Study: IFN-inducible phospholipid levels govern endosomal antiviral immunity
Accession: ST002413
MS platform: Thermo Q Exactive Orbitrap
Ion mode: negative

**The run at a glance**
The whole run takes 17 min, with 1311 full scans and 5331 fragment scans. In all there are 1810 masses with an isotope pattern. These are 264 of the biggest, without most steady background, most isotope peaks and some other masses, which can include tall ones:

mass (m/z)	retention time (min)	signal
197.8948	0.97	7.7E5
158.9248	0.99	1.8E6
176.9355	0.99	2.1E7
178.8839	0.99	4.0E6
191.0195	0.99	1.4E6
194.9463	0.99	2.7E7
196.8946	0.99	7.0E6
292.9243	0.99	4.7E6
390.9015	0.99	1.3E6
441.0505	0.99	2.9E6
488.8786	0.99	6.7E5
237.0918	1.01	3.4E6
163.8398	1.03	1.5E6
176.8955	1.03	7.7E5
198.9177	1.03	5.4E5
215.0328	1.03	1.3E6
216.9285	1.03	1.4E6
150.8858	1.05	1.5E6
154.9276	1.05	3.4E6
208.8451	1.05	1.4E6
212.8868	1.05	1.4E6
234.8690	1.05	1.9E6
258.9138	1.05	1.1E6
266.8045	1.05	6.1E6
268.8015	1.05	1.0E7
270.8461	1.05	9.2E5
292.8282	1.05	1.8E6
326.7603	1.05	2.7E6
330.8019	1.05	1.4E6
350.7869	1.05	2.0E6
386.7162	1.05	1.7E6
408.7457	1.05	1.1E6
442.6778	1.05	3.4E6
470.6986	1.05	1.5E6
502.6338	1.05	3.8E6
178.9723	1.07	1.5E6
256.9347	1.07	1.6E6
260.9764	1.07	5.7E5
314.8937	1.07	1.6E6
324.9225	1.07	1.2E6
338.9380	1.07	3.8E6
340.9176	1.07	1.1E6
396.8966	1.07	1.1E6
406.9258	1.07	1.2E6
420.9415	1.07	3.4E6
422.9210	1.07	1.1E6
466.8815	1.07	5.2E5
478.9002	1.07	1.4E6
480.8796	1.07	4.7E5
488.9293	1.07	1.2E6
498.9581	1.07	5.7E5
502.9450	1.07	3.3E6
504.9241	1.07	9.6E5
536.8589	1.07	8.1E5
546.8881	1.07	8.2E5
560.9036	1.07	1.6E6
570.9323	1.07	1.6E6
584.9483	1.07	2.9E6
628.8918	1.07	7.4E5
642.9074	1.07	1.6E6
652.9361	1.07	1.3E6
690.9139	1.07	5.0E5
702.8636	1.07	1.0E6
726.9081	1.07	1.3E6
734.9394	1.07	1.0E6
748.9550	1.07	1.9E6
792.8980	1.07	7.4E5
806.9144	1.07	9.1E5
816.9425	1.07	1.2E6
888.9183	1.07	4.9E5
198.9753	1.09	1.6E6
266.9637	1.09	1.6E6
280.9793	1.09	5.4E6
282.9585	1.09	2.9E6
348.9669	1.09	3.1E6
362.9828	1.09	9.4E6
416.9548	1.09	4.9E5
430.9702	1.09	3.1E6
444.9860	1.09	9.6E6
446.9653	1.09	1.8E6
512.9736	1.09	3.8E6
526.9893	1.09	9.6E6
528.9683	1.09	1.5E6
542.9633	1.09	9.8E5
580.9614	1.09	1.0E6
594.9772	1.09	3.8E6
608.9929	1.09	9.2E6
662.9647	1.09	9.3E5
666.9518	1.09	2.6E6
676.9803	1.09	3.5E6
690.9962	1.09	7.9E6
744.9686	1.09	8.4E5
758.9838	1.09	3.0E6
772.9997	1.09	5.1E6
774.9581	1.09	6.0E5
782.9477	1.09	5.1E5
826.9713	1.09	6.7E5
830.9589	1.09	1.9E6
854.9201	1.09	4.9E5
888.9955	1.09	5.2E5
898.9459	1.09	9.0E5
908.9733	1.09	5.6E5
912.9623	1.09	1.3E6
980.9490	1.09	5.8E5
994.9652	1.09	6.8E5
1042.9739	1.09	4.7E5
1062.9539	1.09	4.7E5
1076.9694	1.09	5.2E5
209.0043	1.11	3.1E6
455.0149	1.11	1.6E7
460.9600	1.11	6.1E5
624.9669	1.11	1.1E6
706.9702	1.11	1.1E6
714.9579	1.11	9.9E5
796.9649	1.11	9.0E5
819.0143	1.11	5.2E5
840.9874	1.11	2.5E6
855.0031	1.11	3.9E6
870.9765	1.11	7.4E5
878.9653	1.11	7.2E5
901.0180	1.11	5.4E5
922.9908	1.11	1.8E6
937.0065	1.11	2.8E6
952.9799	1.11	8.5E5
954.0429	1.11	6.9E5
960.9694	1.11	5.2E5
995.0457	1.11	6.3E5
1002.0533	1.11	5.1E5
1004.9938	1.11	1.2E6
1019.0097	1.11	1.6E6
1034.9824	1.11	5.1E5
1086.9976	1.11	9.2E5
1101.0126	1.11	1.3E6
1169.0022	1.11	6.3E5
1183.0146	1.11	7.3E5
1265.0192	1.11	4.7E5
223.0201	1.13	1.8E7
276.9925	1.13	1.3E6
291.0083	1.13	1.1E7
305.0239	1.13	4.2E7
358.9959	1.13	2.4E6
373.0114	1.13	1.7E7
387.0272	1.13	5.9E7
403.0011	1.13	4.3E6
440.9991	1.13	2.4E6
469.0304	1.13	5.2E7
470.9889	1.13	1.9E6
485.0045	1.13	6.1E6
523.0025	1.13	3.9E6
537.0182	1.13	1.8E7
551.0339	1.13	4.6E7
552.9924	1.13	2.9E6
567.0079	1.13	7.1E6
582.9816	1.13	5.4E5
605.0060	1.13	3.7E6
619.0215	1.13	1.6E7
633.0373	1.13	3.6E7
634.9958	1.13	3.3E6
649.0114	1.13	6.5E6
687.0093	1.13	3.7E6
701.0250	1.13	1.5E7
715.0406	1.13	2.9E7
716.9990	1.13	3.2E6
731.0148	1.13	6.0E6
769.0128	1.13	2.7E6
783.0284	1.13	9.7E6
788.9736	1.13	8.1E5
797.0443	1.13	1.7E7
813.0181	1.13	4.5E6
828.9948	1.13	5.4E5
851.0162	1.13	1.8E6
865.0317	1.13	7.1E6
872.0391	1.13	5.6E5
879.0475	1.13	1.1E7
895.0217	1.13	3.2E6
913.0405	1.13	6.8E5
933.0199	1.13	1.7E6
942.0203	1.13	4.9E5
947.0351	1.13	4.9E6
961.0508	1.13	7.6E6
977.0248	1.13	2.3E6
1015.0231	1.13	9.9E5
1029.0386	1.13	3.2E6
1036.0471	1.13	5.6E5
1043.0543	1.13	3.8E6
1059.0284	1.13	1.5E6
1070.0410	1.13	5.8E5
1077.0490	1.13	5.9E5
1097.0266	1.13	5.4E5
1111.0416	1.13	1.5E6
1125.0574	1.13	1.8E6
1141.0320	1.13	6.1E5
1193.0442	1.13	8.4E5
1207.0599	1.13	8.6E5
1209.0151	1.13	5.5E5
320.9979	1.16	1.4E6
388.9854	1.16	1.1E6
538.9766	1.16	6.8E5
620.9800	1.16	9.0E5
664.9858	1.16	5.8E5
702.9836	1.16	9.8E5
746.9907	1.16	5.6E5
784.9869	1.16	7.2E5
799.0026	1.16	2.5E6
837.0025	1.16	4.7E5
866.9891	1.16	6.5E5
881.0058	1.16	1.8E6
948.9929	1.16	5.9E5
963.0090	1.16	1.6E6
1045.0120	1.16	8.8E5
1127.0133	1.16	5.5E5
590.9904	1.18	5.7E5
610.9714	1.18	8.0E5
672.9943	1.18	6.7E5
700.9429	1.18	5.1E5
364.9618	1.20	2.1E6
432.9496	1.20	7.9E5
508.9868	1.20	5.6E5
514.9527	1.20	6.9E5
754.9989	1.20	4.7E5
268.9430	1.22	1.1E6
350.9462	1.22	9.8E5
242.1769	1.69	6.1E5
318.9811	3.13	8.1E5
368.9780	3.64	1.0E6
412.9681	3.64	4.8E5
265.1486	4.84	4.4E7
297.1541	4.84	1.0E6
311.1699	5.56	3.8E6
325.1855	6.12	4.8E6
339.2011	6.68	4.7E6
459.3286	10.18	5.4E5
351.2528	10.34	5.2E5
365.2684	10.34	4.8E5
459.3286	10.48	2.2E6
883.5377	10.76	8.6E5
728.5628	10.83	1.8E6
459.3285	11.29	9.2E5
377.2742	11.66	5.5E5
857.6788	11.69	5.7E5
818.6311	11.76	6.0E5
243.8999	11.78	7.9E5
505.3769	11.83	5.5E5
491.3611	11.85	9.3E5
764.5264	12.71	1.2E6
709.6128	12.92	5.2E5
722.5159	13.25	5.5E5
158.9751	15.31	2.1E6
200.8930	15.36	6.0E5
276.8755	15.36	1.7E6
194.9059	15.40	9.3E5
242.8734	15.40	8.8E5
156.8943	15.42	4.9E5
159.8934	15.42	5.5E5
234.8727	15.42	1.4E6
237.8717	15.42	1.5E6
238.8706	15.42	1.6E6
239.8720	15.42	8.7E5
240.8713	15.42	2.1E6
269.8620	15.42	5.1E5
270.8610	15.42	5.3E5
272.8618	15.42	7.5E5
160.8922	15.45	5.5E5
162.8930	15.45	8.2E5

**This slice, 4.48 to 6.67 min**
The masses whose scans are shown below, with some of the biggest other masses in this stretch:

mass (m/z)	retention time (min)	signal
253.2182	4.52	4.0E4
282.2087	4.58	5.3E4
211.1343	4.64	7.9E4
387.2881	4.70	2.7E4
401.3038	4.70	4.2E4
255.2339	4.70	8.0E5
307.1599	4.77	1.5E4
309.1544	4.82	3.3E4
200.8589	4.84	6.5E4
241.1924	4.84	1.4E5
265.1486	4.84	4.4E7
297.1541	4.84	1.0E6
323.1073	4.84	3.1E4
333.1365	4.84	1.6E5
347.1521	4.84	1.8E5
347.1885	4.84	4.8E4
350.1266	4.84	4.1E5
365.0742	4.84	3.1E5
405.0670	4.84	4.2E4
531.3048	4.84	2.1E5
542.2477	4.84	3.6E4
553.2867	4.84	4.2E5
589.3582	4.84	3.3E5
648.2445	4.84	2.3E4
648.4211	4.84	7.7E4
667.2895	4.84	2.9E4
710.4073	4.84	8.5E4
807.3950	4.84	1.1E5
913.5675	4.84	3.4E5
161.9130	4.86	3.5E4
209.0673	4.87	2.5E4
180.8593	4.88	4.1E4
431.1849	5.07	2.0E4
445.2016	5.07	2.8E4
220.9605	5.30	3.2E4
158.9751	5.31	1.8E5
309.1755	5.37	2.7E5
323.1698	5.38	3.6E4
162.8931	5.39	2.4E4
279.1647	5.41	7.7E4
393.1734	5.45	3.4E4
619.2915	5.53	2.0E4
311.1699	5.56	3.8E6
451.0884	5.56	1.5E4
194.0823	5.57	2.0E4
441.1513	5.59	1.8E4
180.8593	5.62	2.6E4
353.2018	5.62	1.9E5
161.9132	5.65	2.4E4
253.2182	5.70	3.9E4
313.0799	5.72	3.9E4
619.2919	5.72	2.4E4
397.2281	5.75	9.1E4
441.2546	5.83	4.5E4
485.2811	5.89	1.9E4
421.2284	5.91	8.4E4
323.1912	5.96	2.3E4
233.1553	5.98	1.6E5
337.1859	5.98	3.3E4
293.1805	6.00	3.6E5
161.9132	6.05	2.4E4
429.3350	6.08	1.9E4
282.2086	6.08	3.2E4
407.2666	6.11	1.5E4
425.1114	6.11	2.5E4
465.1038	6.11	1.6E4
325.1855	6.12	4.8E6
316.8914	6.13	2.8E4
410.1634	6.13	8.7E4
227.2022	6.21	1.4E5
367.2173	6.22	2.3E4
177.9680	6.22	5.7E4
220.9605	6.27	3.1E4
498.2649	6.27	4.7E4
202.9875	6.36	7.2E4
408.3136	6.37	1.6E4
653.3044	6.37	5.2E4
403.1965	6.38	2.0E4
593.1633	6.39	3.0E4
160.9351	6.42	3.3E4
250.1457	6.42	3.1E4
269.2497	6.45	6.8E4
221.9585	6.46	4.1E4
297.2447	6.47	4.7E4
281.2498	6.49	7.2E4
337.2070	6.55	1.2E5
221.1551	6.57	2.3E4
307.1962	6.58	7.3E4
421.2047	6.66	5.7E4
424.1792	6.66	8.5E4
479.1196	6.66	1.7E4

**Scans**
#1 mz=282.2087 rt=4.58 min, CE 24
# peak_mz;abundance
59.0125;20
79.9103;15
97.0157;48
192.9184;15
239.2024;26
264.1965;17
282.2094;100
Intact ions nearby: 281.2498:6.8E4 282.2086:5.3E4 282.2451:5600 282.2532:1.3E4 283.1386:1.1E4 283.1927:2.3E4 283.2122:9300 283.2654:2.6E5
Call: The ion is C16H28NO3-.

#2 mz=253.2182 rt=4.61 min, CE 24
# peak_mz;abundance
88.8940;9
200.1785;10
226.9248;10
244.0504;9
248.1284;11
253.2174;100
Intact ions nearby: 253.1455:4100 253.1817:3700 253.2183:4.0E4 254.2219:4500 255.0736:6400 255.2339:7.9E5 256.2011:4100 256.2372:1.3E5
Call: Tentative composition C16H29O2-.

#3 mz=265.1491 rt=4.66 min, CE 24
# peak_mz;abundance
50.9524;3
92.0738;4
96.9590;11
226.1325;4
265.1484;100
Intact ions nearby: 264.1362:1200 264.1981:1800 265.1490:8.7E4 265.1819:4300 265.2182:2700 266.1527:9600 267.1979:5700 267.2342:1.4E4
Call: Tentative composition C12H25O4S-.

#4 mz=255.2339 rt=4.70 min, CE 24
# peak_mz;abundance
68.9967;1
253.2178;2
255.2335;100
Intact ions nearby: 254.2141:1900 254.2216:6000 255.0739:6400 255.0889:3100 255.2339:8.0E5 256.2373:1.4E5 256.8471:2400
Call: C16H31O2-; most likely C16H32O2 as [M-H]-. No structure assigned.

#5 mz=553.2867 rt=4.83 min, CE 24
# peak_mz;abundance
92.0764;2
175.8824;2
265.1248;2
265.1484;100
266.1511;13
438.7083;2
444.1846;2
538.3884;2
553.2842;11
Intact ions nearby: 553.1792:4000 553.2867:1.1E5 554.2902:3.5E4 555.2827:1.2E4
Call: Appears at about the same time as scan 3, and together they fit one molecule, C12H26O4S, as [M-H]- there and [2M+Na-2H]- here. So this ion is probably C24H50NaO8S2-.
Assigned peaks:
  265.1484 C12H25O4S-
  553.2842 C24H50NaO8S2- precursor

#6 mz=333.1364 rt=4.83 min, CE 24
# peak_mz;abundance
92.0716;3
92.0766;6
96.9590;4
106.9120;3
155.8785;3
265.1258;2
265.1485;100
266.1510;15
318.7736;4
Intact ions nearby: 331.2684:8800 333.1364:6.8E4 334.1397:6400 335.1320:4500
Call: Appears at about the same time as scan 3, and together they fit one molecule, C12H26O4S, as [M-H]- there and [M-H+HCOONa]- here. [M-H+HCOONa]- of C12H26O4S; probably Dodecyl sulfate, CCCCCCCCCCCCOS(=O)(=O)O or a near isomer. Class: Organic sulfuric acids and derivatives. Another ion of the same compound would help confirm this.
Assigned peaks:
  265.1485 C12H25O4S-

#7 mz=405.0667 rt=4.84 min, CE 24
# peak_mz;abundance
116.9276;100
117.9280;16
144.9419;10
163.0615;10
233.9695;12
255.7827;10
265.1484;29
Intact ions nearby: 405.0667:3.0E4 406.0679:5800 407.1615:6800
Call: Likely inorganic or metal-containing ion.

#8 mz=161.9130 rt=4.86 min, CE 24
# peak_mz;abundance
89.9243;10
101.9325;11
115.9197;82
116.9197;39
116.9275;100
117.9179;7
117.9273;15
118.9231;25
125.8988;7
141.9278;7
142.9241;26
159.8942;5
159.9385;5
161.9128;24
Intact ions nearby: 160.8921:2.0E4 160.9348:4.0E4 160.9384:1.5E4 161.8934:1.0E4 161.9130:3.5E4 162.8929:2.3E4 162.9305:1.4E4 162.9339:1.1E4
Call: Likely inorganic or metal-containing ion.

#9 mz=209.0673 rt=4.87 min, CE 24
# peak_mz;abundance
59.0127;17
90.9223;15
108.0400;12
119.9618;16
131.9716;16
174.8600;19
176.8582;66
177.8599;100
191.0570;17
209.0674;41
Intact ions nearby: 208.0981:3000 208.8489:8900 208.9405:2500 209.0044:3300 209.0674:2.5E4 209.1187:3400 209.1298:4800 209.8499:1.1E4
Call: Likely inorganic or metal-containing ion. The spectrum may be mixed.

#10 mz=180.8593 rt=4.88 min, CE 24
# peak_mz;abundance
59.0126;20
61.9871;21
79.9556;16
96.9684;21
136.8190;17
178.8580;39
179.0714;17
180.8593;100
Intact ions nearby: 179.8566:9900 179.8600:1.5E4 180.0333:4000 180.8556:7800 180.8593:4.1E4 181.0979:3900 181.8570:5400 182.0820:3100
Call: Likely inorganic or metal-containing ion.

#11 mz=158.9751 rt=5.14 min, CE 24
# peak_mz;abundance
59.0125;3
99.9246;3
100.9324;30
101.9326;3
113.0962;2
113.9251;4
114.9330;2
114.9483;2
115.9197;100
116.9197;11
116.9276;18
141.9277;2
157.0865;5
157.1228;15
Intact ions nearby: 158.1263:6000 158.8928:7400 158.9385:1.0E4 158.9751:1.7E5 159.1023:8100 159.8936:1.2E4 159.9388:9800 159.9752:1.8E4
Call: Likely inorganic or metal-containing ion.

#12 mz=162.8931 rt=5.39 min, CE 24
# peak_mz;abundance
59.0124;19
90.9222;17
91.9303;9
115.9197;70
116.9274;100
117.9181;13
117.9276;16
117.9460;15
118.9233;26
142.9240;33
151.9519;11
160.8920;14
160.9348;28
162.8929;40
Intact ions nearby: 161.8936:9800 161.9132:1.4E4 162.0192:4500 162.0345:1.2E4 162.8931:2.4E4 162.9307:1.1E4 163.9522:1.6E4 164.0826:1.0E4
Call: Likely inorganic or metal-containing ion. The spectrum may be mixed.

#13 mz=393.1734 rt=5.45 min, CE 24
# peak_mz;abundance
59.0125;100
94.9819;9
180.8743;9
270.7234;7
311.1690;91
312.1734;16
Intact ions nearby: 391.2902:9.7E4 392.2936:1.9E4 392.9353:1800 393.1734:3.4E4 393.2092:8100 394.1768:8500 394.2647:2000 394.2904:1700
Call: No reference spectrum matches. Ranked ion formulas (unconfirmed): C25H21N4O- 0.24.

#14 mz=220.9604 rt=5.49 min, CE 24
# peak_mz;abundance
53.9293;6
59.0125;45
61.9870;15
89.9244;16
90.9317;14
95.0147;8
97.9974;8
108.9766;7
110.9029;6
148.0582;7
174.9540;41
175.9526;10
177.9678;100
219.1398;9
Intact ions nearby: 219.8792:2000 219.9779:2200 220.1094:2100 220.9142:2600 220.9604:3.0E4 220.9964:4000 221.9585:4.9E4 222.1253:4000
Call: Likely inorganic or metal-containing ion.

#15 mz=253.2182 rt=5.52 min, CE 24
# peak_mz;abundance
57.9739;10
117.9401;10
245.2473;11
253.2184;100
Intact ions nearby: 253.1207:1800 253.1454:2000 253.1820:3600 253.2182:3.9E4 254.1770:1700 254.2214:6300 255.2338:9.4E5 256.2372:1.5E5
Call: Tentative composition C16H29O2-.

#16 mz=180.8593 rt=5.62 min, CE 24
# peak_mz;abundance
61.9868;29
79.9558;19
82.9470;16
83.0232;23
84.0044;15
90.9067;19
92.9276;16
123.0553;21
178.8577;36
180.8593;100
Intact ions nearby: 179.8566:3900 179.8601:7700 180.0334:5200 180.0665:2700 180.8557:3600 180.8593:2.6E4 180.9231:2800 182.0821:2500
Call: Likely inorganic or metal-containing ion.

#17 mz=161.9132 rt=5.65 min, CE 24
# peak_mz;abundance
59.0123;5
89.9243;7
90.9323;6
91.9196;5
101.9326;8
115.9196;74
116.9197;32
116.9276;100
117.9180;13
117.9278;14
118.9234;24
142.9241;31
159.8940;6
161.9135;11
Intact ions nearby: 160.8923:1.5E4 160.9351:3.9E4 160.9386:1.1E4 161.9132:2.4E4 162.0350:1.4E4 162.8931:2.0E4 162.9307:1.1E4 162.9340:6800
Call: Likely inorganic or metal-containing ion. The spectrum may be mixed.

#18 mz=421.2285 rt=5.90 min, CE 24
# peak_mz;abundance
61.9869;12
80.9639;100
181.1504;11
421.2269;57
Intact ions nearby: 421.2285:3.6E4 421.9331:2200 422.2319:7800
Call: Tentative composition C20H37O7S-.

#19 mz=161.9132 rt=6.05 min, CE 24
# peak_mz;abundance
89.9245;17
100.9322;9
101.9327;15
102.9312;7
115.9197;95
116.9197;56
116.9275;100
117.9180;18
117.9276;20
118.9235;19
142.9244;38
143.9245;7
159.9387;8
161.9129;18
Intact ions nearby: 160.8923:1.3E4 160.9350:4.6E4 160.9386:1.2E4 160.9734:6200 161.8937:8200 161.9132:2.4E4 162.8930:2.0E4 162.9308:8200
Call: Likely inorganic or metal-containing ion. The spectrum may be mixed.

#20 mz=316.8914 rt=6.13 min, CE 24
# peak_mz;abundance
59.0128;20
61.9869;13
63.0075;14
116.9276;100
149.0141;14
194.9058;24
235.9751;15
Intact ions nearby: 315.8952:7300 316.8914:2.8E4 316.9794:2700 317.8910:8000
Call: Likely inorganic or metal-containing ion.

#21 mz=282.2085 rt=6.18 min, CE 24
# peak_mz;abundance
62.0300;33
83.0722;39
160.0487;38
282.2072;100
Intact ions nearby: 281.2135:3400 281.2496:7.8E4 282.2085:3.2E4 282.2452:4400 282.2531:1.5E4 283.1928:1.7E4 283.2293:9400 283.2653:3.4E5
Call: Tentative composition C16H28NO3-. This scan alone may not settle the call.

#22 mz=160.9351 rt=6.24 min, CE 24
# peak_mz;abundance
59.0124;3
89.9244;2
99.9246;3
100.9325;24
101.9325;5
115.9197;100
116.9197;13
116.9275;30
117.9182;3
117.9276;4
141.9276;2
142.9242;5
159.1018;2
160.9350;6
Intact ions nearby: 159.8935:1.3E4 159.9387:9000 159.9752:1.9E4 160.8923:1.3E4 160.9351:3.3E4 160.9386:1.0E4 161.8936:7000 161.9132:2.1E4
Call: Likely inorganic or metal-containing ion. The spectrum may be mixed.

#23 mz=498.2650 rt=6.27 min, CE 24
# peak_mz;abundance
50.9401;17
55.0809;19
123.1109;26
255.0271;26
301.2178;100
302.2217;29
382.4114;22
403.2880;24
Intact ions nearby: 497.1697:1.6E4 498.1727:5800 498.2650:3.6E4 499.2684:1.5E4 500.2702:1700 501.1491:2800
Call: A weak lead: LPE 20:5, C25H42NO7P, [M-H]-.

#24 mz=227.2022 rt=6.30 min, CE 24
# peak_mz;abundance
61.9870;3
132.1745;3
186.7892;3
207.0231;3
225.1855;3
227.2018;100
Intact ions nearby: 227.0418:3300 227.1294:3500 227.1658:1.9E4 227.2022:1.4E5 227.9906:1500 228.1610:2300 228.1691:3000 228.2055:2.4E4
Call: The ion is C14H27O2-. This scan alone may not settle the call.

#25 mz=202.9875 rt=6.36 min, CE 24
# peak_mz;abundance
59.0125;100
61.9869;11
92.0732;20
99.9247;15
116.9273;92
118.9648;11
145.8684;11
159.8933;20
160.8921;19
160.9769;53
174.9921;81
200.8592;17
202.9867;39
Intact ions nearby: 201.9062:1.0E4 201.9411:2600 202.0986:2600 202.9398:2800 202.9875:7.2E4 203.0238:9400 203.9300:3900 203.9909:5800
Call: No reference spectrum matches. No confident formula. Losses from the precursor: CO to 174.9921, C2H2O to 160.9769.

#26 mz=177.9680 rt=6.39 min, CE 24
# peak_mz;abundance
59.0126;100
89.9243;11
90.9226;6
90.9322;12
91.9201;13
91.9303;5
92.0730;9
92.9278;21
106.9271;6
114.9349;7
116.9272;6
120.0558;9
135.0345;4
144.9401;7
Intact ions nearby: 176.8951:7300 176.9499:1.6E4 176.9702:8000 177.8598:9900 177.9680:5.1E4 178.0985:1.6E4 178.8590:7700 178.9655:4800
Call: Likely inorganic or metal-containing ion.

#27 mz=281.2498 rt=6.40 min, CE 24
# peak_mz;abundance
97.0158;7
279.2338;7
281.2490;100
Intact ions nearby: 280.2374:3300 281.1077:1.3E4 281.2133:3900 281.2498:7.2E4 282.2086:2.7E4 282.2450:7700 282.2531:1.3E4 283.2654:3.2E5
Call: Tentative composition C18H33O2-.

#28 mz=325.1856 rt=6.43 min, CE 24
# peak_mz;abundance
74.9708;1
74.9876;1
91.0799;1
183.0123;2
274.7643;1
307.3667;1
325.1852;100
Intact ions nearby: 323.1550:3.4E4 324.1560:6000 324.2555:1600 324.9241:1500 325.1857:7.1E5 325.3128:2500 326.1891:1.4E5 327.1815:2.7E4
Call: Tentative composition C18H29O3S-. This scan alone may not settle the call.

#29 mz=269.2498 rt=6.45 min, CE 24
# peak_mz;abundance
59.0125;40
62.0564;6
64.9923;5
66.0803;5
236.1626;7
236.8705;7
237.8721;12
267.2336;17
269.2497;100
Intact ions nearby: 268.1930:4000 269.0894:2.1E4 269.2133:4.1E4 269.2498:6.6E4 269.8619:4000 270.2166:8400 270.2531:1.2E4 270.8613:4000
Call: C17H33O2-; most likely C17H34O2 as [M-H]-. No structure assigned. The spectrum may be mixed.

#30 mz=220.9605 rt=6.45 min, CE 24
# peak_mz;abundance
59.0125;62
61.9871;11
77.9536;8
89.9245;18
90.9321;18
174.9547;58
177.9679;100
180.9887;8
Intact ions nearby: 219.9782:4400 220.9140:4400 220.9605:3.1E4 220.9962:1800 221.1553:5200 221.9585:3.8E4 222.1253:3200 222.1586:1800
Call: Likely inorganic or metal-containing ion.

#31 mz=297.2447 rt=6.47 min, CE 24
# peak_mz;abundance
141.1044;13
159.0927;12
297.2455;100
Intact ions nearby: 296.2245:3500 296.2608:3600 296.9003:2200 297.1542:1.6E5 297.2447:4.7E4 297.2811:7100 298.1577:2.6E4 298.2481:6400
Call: Tentative composition C18H33O3-. This scan alone may not settle the call. The spectrum may be mixed.

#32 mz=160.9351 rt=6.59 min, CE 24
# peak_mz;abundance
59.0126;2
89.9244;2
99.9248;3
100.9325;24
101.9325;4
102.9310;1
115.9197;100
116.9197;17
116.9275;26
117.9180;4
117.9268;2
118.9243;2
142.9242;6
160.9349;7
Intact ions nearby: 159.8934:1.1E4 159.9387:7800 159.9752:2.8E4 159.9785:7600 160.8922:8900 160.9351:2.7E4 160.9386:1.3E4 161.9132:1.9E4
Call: Likely inorganic or metal-containing ion. The spectrum may be mixed.

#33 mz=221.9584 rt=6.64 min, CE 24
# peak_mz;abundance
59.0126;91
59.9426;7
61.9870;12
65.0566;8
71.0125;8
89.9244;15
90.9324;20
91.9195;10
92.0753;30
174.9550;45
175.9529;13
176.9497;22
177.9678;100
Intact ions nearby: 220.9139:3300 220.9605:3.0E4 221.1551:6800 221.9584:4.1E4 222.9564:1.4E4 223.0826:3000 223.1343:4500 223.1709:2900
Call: Likely inorganic or metal-containing ion.

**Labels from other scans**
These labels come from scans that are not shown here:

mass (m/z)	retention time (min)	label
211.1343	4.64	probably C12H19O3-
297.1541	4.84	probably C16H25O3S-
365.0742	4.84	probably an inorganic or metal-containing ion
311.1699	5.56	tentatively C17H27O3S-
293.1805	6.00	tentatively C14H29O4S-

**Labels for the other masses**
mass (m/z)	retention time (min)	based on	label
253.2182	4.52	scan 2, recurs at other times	tentatively C16H29O2- (perhaps background, or a peak's tail)
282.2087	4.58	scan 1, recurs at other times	probably C16H28NO3- (perhaps background, or a peak's tail)
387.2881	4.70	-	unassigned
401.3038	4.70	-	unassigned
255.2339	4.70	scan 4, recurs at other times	probably C16H32O2 [M-H]- (perhaps background, or a peak's tail)
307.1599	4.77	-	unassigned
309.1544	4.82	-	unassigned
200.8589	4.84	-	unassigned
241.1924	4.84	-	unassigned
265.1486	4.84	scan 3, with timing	probably [M-H]- of the molecule that gives 333.1365 (likely Dodecyl sulfate or an isomer), usually a lab contaminant
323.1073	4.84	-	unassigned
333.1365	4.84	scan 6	likely Dodecyl sulfate or an isomer, C12H26O4S [M-H+HCOONa]-, usually a lab contaminant
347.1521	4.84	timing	probably [M-H+CH3COONa]- of the molecule that gives 333.1365 (likely Dodecyl sulfate or an isomer), usually a lab contaminant
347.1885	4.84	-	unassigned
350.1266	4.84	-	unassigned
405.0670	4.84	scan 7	probably an inorganic or metal-containing ion
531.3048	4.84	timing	probably [2M-H]- of the molecule that gives 333.1365 (likely Dodecyl sulfate or an isomer), usually a lab contaminant
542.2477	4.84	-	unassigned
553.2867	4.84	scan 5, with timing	probably [2M+Na-2H]- of the molecule that gives 333.1365 (likely Dodecyl sulfate or an isomer), usually a lab contaminant
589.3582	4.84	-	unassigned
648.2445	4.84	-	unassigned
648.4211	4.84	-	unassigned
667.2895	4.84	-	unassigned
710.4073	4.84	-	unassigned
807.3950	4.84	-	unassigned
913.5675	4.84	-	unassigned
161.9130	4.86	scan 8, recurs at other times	probably an inorganic or metal-containing ion (perhaps background, or a peak's tail)
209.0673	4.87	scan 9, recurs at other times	probably an inorganic or metal-containing ion (perhaps background, or a peak's tail)
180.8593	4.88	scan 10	probably an inorganic or metal-containing ion
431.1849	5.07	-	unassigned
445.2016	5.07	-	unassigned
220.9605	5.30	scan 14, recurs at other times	probably an inorganic or metal-containing ion (perhaps background, or a peak's tail)
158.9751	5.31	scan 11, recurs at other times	probably an inorganic or metal-containing ion (perhaps background, or a peak's tail)
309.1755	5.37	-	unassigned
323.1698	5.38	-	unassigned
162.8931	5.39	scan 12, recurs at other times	probably an inorganic or metal-containing ion (perhaps background, or a peak's tail)
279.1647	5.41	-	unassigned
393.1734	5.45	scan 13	unassigned
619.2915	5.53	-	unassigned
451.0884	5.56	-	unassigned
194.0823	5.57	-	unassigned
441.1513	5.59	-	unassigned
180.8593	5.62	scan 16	probably an inorganic or metal-containing ion
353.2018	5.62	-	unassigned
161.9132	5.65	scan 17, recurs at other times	probably an inorganic or metal-containing ion (perhaps background, or a peak's tail)
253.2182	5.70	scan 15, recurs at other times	tentatively C16H29O2- (perhaps background, or a peak's tail)
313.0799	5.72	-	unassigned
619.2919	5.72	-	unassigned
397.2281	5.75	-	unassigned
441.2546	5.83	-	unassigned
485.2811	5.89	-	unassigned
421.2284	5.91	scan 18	tentatively C20H37O7S-
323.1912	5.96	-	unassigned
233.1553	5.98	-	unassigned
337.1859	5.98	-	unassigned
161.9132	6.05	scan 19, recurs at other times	probably an inorganic or metal-containing ion (perhaps background, or a peak's tail)
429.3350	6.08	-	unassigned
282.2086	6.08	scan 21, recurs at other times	tentatively C16H28NO3- (perhaps background, or a peak's tail)
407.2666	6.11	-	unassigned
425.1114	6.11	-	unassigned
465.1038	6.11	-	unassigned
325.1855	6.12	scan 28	tentatively C18H29O3S-
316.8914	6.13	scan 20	probably an inorganic or metal-containing ion
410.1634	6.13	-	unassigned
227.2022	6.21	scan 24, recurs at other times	probably C14H27O2- (perhaps background, or a peak's tail)
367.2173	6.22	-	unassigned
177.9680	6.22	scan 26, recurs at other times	probably an inorganic or metal-containing ion (perhaps background, or a peak's tail)
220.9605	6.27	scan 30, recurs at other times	probably an inorganic or metal-containing ion (perhaps background, or a peak's tail)
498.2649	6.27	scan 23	tentatively LPE 20:5, C25H42NO7P [M-H]-
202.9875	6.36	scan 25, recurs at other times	unassigned (perhaps background, or a peak's tail)
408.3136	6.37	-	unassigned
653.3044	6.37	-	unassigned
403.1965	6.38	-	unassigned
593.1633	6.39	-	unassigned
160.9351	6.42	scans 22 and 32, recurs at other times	probably an inorganic or metal-containing ion (perhaps background, or a peak's tail)
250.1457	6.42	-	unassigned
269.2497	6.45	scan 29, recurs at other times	probably C17H34O2 [M-H]- (the spectrum may be mixed) (perhaps background, or a peak's tail)
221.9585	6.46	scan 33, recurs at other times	probably an inorganic or metal-containing ion (perhaps background, or a peak's tail)
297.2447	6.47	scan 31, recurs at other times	tentatively C18H33O3- (the spectrum may be mixed) (perhaps background, or a peak's tail)
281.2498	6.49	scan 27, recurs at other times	tentatively C18H33O2- (perhaps background, or a peak's tail)
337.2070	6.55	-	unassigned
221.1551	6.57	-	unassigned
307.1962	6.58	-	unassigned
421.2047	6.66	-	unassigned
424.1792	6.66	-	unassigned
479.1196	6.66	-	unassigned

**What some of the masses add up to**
- At 4.84 min, 5 masses probably come from one molecule, likely Dodecyl sulfate or an isomer (C12H26O4S), usually a lab contaminant: 333.1365 [M-H+HCOONa]-, 265.1486 [M-H]-, 347.1521 [M-H+CH3COONa]-, 531.3048 [2M-H]- and 553.2867 [2M+Na-2H]-.